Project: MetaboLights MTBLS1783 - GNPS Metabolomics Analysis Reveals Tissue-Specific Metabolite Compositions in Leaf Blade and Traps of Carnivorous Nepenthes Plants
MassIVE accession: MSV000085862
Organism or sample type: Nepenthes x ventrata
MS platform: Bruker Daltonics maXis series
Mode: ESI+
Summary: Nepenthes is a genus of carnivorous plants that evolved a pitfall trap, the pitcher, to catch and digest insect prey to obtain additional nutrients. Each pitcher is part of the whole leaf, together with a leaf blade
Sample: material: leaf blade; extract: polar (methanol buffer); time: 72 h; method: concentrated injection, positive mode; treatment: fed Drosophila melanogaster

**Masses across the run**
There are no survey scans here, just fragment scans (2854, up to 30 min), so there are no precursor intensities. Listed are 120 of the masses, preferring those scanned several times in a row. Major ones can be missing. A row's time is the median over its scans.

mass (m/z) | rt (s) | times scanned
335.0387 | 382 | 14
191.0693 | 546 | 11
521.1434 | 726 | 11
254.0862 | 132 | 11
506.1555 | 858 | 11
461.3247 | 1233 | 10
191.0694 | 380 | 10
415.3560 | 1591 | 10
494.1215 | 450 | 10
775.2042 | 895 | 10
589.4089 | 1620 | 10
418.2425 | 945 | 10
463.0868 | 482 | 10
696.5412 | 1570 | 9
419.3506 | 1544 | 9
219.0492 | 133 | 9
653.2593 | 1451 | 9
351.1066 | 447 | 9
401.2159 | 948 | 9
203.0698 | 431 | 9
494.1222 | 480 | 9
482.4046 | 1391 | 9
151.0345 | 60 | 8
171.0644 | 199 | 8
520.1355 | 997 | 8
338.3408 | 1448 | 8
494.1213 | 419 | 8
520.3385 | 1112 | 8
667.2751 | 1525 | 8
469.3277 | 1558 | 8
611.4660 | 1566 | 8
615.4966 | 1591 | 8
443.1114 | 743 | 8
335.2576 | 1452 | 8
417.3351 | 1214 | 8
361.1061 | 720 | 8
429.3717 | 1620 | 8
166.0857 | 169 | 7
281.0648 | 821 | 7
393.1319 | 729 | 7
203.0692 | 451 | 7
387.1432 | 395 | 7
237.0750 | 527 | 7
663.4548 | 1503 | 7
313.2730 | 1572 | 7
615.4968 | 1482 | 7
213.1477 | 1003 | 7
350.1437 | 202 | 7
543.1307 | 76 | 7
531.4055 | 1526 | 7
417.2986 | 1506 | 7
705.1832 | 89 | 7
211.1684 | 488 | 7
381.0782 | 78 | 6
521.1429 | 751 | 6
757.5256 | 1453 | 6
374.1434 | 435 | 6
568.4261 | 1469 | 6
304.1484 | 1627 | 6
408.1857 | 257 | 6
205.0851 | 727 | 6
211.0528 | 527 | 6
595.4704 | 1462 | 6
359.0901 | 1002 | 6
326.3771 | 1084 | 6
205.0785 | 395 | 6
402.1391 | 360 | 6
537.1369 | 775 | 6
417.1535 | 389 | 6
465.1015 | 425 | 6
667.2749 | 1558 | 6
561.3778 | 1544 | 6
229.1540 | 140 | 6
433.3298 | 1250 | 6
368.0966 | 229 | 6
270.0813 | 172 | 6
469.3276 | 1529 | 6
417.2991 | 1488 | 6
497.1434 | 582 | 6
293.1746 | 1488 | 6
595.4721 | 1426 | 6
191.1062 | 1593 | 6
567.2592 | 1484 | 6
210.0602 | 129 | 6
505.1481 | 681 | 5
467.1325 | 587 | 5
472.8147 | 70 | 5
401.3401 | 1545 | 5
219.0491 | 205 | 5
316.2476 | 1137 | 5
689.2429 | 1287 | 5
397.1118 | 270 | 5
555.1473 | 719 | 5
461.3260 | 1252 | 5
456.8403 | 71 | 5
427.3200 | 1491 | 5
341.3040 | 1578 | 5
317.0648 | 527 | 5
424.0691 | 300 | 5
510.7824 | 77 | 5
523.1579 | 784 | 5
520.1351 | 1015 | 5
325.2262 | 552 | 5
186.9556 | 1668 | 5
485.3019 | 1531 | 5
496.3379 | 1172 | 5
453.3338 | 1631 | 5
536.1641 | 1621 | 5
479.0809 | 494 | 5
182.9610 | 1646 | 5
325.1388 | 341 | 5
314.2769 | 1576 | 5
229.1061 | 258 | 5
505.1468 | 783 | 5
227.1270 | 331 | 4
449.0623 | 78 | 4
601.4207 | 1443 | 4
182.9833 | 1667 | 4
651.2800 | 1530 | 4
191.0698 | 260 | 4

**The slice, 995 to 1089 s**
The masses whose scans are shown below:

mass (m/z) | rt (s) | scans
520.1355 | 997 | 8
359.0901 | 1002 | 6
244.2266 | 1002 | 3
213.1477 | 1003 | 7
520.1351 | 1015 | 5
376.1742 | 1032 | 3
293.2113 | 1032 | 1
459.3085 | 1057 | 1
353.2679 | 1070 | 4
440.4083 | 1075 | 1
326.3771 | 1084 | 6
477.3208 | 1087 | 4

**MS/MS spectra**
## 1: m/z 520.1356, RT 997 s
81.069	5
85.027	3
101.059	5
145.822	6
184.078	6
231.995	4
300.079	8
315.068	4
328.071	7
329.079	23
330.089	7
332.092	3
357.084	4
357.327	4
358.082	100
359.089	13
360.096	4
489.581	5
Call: Precursor loses C6H10O5 to 358.082. Small ions: 81.069 C6H9+.

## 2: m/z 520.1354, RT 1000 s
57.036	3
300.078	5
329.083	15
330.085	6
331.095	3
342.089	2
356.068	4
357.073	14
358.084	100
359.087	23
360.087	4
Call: Precursor loses C6H10O5 to 358.084. Ranked ion formulas (unconfirmed): C29H23NNaO7+, score 0.09.

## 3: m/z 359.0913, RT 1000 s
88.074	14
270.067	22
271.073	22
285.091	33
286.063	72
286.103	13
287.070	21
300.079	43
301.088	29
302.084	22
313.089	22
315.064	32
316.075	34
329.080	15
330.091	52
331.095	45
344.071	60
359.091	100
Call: Ion formula probably C22H15O5+. A better scan would help confirm this.

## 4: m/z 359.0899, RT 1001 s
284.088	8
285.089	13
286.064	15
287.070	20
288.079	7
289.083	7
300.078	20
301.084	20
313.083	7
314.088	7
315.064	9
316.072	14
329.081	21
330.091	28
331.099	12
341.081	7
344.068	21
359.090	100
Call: Ion formula probably C22H15O5+.

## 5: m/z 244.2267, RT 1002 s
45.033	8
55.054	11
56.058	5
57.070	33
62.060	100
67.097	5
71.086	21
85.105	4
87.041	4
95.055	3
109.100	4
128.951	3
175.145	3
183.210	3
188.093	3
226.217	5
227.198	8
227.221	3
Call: [M+H]+ of NAE 12:0, C14H29NO2 (rule-based lipid annotation).
Assigned peaks:
- 45.033: C2H5O+
- 55.054: C4H7+
- 57.070: C4H9+
- 62.060: C2H8NO+
- 71.086: C5H11+
- 109.100: C8H13+
- 226.217: C14H28NO+ (H2O lost)

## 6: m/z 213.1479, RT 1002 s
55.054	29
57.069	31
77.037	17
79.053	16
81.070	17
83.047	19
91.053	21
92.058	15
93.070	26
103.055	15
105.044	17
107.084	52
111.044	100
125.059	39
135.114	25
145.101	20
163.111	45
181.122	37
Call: C12H21O3+; most likely C12H20O3 as [M+H]+. No structure assigned.
Assigned peaks:
- 55.054: C4H7+
- 57.069: C4H9+
- 79.053: C6H7+
- 81.070: C6H9+
- 93.070: C7H9+
- 111.044: C6H7O2+
- 125.059: C7H9O2+ (C5H12O lost)
- 145.101: C11H13+
- 163.111: C11H15O+
- 181.122: C11H17O2+ (CH4O lost)

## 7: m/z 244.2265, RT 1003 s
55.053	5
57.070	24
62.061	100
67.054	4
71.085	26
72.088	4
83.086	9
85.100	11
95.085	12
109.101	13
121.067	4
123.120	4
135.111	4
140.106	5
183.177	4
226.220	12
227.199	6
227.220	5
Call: Fragments are those of a N-acylethanolamine. Mass fits NAE 12:0, C14H29NO2, as [M+H]+.
Assigned peaks:
- 57.070: C4H9+
- 62.061: C2H8NO+
- 71.085: C5H11+
- 83.086: C6H11+
- 85.100: C6H13+
- 95.085: C7H11+
- 109.101: C8H13+
- 227.199: C14H27O2+ (NH3 lost)

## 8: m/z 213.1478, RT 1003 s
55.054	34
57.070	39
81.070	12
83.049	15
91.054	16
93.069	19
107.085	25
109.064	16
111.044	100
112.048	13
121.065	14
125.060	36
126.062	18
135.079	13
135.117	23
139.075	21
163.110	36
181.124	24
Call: C12H21O3+; most likely C12H20O3 as [M+H]+. No structure assigned.
Assigned peaks:
- 55.054: C4H7+
- 57.070: C4H9+
- 81.070: C6H9+
- 83.049: C5H7O+
- 91.054: C7H7+
- 93.069: C7H9+
- 107.085: C8H11+
- 109.064: C7H9O+
- 111.044: C6H7O2+
- 125.060: C7H9O2+ (C5H12O lost)
- 135.117: C10H15+ (C2H6O3 lost)
- 139.075: C8H11O2+ (C4H10O lost)

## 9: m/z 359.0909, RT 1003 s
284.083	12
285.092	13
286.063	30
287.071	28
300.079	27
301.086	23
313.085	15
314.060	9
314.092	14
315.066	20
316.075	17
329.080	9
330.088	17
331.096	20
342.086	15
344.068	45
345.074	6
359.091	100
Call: C22H15O5+; most likely C22H14O5 as [M+H]+. No structure assigned.
Assigned peaks:
- 284.083: C20H12O2+•
- 286.063: C19H10O3+•
- 287.071: C19H11O3+ (C3H4O2 lost)
- 300.079: C20H12O3+•
- 301.086: C20H13O3+ (C2H2O2 lost)
- 313.085: C21H13O3+ (CH2O2 lost)
- 314.092: C21H14O3+•
- 315.066: C20H11O4+ (C2H4O lost)
- 329.080: C21H13O4+ (CH2O lost)
- 330.088: C21H14O4+•
- 331.096: C21H15O4+ (CO lost)
- 342.086: C22H14O4+•
- 344.068: C21H12O5+•
- 359.091: C22H15O5+ precursor

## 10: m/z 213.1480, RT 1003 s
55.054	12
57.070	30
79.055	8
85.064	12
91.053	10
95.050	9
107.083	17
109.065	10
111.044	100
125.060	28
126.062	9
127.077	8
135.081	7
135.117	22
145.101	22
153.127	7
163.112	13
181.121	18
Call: C12H21O3+; most likely C12H20O3 as [M+H]+. No structure assigned.
Assigned peaks:
- 55.054: C4H7+
- 57.070: C4H9+
- 79.055: C6H7+
- 85.064: C5H9O+
- 91.053: C7H7+
- 109.065: C7H9O+
- 111.044: C6H7O2+
- 125.060: C7H9O2+ (C5H12O lost)
- 135.081: C9H11O+
- 135.117: C10H15+ (C2H6O3 lost)
- 145.101: C11H13+
- 153.127: C10H17O+ (C2H4O2 lost)
- 163.112: C11H15O+
- 181.121: C11H17O2+ (CH4O lost)

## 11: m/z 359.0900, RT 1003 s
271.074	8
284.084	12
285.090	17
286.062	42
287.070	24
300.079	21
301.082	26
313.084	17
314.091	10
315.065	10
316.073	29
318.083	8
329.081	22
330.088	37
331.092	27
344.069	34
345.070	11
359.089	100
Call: C22H15O5+; most likely C22H14O5 as [M+H]+. No structure assigned.
Assigned peaks:
- 271.074: C19H11O2+ (C3H4O3 lost)
- 284.084: C20H12O2+•
- 285.090: C20H13O2+ (C2H2O3 lost)
- 286.062: C19H10O3+•
- 287.070: C19H11O3+ (C3H4O2 lost)
- 313.084: C21H13O3+ (CH2O2 lost)
- 314.091: C21H14O3+•
- 315.065: C20H11O4+ (C2H4O lost)
- 316.073: C20H12O4+•
- 329.081: C21H13O4+ (CH2O lost)
- 330.088: C21H14O4+•
- 344.069: C21H12O5+•
- 359.089: C22H15O5+ precursor

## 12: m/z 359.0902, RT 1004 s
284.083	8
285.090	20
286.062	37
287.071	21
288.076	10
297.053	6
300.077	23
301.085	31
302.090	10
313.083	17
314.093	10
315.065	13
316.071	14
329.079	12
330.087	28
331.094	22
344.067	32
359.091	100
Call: Composition C22H15O5+; not identified further.
Assigned peaks:
- 284.083: C20H12O2+•
- 285.090: C20H13O2+ (C2H2O3 lost)
- 286.062: C19H10O3+•
- 287.071: C19H11O3+ (C3H4O2 lost)
- 300.077: C20H12O3+•
- 301.085: C20H13O3+ (C2H2O2 lost)
- 314.093: C21H14O3+•
- 315.065: C20H11O4+ (C2H4O lost)
- 316.071: C20H12O4+•
- 329.079: C21H13O4+ (CH2O lost)
- 330.087: C21H14O4+•
- 331.094: C21H15O4+ (CO lost)
- 344.067: C21H12O5+•
- 359.091: C22H15O5+ precursor

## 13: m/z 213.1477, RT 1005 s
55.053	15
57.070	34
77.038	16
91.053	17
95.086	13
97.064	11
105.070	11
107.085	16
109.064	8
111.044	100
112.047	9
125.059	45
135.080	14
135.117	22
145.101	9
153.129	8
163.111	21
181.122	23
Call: Composition C12H21O3+; not identified further.
Assigned peaks:
- 55.053: C4H7+
- 57.070: C4H9+
- 77.038: C6H5+
- 91.053: C7H7+
- 95.086: C7H11+
- 97.064: C6H9O+
- 105.070: C8H9+
- 107.085: C8H11+
- 109.064: C7H9O+
- 111.044: C6H7O2+
- 125.059: C7H9O2+ (C5H12O lost)
- 135.080: C9H11O+
- 135.117: C10H15+ (C2H6O3 lost)
- 145.101: C11H13+
- 163.111: C11H15O+
- 181.122: C11H17O2+ (CH4O lost)

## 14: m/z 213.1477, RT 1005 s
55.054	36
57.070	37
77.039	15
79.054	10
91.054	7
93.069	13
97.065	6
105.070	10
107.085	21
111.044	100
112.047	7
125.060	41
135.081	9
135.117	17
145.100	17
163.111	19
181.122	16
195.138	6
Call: Composition C12H21O3+; not identified further.
Assigned peaks:
- 55.054: C4H7+
- 57.070: C4H9+
- 77.039: C6H5+
- 79.054: C6H7+
- 91.054: C7H7+
- 93.069: C7H9+
- 97.065: C6H9O+
- 105.070: C8H9+
- 107.085: C8H11+
- 111.044: C6H7O2+
- 125.060: C7H9O2+ (C5H12O lost)
- 135.081: C9H11O+
- 135.117: C10H15+ (C2H6O3 lost)
- 145.100: C11H13+
- 163.111: C11H15O+
- 181.122: C11H17O2+ (CH4O lost)
- 195.138: C12H19O2+ (H2O lost)

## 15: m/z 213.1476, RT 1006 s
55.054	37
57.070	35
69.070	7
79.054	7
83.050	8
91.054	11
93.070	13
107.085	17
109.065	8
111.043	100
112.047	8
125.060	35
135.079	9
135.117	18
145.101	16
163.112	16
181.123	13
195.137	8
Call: Composition C12H21O3+; not identified further.
Assigned peaks:
- 55.054: C4H7+
- 57.070: C4H9+
- 69.070: C5H9+
- 79.054: C6H7+
- 83.050: C5H7O+
- 91.054: C7H7+
- 93.070: C7H9+
- 107.085: C8H11+
- 109.065: C7H9O+
- 111.043: C6H7O2+
- 125.060: C7H9O2+ (C5H12O lost)
- 135.079: C9H11O+
- 135.117: C10H15+ (C2H6O3 lost)
- 145.101: C11H13+
- 163.112: C11H15O+
- 181.123: C11H17O2+ (CH4O lost)
- 195.137: C12H19O2+ (H2O lost)

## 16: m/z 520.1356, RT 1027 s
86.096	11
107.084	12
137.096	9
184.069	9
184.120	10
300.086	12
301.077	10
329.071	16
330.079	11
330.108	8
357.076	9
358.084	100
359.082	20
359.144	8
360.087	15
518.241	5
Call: Precursor loses C6H10O5 to 358.084. Small ions: 86.096 C5H12N+.

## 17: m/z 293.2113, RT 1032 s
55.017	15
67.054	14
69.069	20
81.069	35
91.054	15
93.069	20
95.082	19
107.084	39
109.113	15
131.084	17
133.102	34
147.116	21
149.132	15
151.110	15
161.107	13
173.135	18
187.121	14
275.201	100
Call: Composition C18H29O3+; not identified further.

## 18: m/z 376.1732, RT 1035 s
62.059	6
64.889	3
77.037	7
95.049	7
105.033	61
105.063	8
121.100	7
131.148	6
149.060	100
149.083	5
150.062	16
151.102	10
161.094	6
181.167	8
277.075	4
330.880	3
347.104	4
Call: Small ions: 121.100 C9H13+, 62.059 C2H8NO+.

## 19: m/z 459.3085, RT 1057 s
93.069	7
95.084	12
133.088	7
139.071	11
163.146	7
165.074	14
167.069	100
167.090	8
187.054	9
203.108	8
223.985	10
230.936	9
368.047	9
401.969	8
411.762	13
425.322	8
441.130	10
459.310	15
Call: Ion formula probably C28H43O5+.
Structure candidates for C28H42O5 [M+H]+, most likely first:
- CC1(C)C2CCC1(C)C(OC(=O)C1C3CCC(C3)C1C(=O)OCOCC1CC3CCC1C3)C2: 11%
- other: 89%
Assigned peaks:
- 93.069: C7H9+
- 167.069: C9H11O3+
- 167.090: C6H15O5+
- 459.310: C28H43O5+ precursor

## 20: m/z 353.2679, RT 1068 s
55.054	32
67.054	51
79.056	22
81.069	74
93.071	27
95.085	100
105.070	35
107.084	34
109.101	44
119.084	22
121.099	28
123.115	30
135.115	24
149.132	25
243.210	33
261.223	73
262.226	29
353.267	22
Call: Composition C21H37O4+; not identified further.
Assigned peaks:
- 55.054: C4H7+
- 67.054: C5H7+
- 81.069: C6H9+
- 95.085: C7H11+
- 105.070: C8H9+
- 109.101: C8H13+
- 119.084: C9H11+
- 149.132: C11H17+
- 243.210: C18H27+
- 353.267: C21H37O4+ precursor

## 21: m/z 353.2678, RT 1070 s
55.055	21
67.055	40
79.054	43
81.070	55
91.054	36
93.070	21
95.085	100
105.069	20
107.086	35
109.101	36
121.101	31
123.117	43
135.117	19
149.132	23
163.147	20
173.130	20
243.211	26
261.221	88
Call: C21H37O4+; most likely C21H36O4 as [M+H]+. No structure assigned.
Assigned peaks:
- 67.055: C5H7+
- 79.054: C6H7+
- 81.070: C6H9+
- 91.054: C7H7+
- 93.070: C7H9+
- 95.085: C7H11+
- 105.069: C8H9+
- 107.086: C8H11+
- 109.101: C8H13+
- 121.101: C9H13+
- 123.117: C9H15+
- 135.117: C10H15+
- 149.132: C11H17+
- 163.147: C12H19+
- 243.211: C18H27+
- 261.221: C18H29O+ (C3H8O3 lost)

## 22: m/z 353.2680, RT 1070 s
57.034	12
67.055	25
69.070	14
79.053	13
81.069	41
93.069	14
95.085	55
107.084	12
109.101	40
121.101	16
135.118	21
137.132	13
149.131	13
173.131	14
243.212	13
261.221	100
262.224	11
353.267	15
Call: [M+H]+ of MG 18:3, C21H36O4.
Assigned peaks:
- 57.034: C3H5O+
- 67.055: C5H7+
- 69.070: C5H9+
- 79.053: C6H7+
- 81.069: C6H9+
- 93.069: C7H9+
- 95.085: C7H11+
- 109.101: C8H13+
- 121.101: C9H13+
- 137.132: C10H17+
- 149.131: C11H17+
- 261.221: C18H29O+ (C3H8O3 lost)
- 353.267: C21H37O4+ precursor

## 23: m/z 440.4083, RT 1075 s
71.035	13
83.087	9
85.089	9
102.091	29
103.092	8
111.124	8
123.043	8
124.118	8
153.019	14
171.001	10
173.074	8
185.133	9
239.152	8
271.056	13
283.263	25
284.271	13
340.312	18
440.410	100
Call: Ion formula probably C27H54NO3+.

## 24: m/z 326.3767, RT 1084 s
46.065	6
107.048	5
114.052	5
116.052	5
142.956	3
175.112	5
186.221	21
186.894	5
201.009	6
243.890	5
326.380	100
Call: Small ions: 46.065 C2H8N+. Ranked ion formulas (unconfirmed): C22H48N+, score 0.12.

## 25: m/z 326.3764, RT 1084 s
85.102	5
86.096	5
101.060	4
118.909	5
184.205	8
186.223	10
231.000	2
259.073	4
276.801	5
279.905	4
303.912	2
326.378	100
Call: Composition C22H48N+; not identified further.

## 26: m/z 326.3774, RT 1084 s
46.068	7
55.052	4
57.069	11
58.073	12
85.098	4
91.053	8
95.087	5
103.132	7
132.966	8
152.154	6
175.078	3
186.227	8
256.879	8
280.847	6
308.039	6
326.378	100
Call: Composition C22H48N+; not identified further. A better scan would help confirm this.

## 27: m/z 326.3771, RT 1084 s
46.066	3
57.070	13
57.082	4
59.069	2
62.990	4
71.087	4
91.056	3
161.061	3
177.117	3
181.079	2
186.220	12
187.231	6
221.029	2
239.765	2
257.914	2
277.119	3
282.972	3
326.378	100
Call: Composition C22H48N+; not identified further.

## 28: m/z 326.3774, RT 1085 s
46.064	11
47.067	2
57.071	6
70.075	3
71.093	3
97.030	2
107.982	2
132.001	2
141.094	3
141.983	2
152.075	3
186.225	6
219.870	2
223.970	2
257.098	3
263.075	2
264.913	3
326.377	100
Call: Composition C22H48N+; not identified further.

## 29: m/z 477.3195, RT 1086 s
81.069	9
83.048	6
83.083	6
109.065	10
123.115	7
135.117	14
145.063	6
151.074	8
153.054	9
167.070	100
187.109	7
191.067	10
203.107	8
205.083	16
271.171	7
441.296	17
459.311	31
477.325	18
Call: Ion formula probably C28H45O6+.
Assigned peaks:
- 81.069: C6H9+
- 109.065: C7H9O+
- 135.117: C10H15+
- 145.063: C10H9O+
- 151.074: C9H11O2+
- 153.054: C8H9O3+
- 167.070: C9H11O3+
- 203.107: C13H15O2+
- 459.311: C28H43O5+ (H2O lost)
- 477.325: C28H45O6+ precursor

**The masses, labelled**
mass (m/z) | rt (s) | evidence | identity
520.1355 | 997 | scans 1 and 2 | unassigned
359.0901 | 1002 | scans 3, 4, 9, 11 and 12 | probably C22H14O5 [M+H]+
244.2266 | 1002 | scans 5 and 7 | NAE 12:0, C14H29NO2 [M+H]+
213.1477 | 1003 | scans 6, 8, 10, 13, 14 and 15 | probably C12H20O3 [M+H]+
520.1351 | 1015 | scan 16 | unassigned
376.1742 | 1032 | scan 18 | unassigned
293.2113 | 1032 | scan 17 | probably C18H29O3+
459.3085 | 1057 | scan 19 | tentatively C28H43O5+
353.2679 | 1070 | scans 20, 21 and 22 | MG 18:3, C21H36O4 [M+H]+
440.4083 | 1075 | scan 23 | tentatively C27H54NO3+
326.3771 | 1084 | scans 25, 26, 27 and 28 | probably C22H48N+
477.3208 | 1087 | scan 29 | tentatively C28H45O6+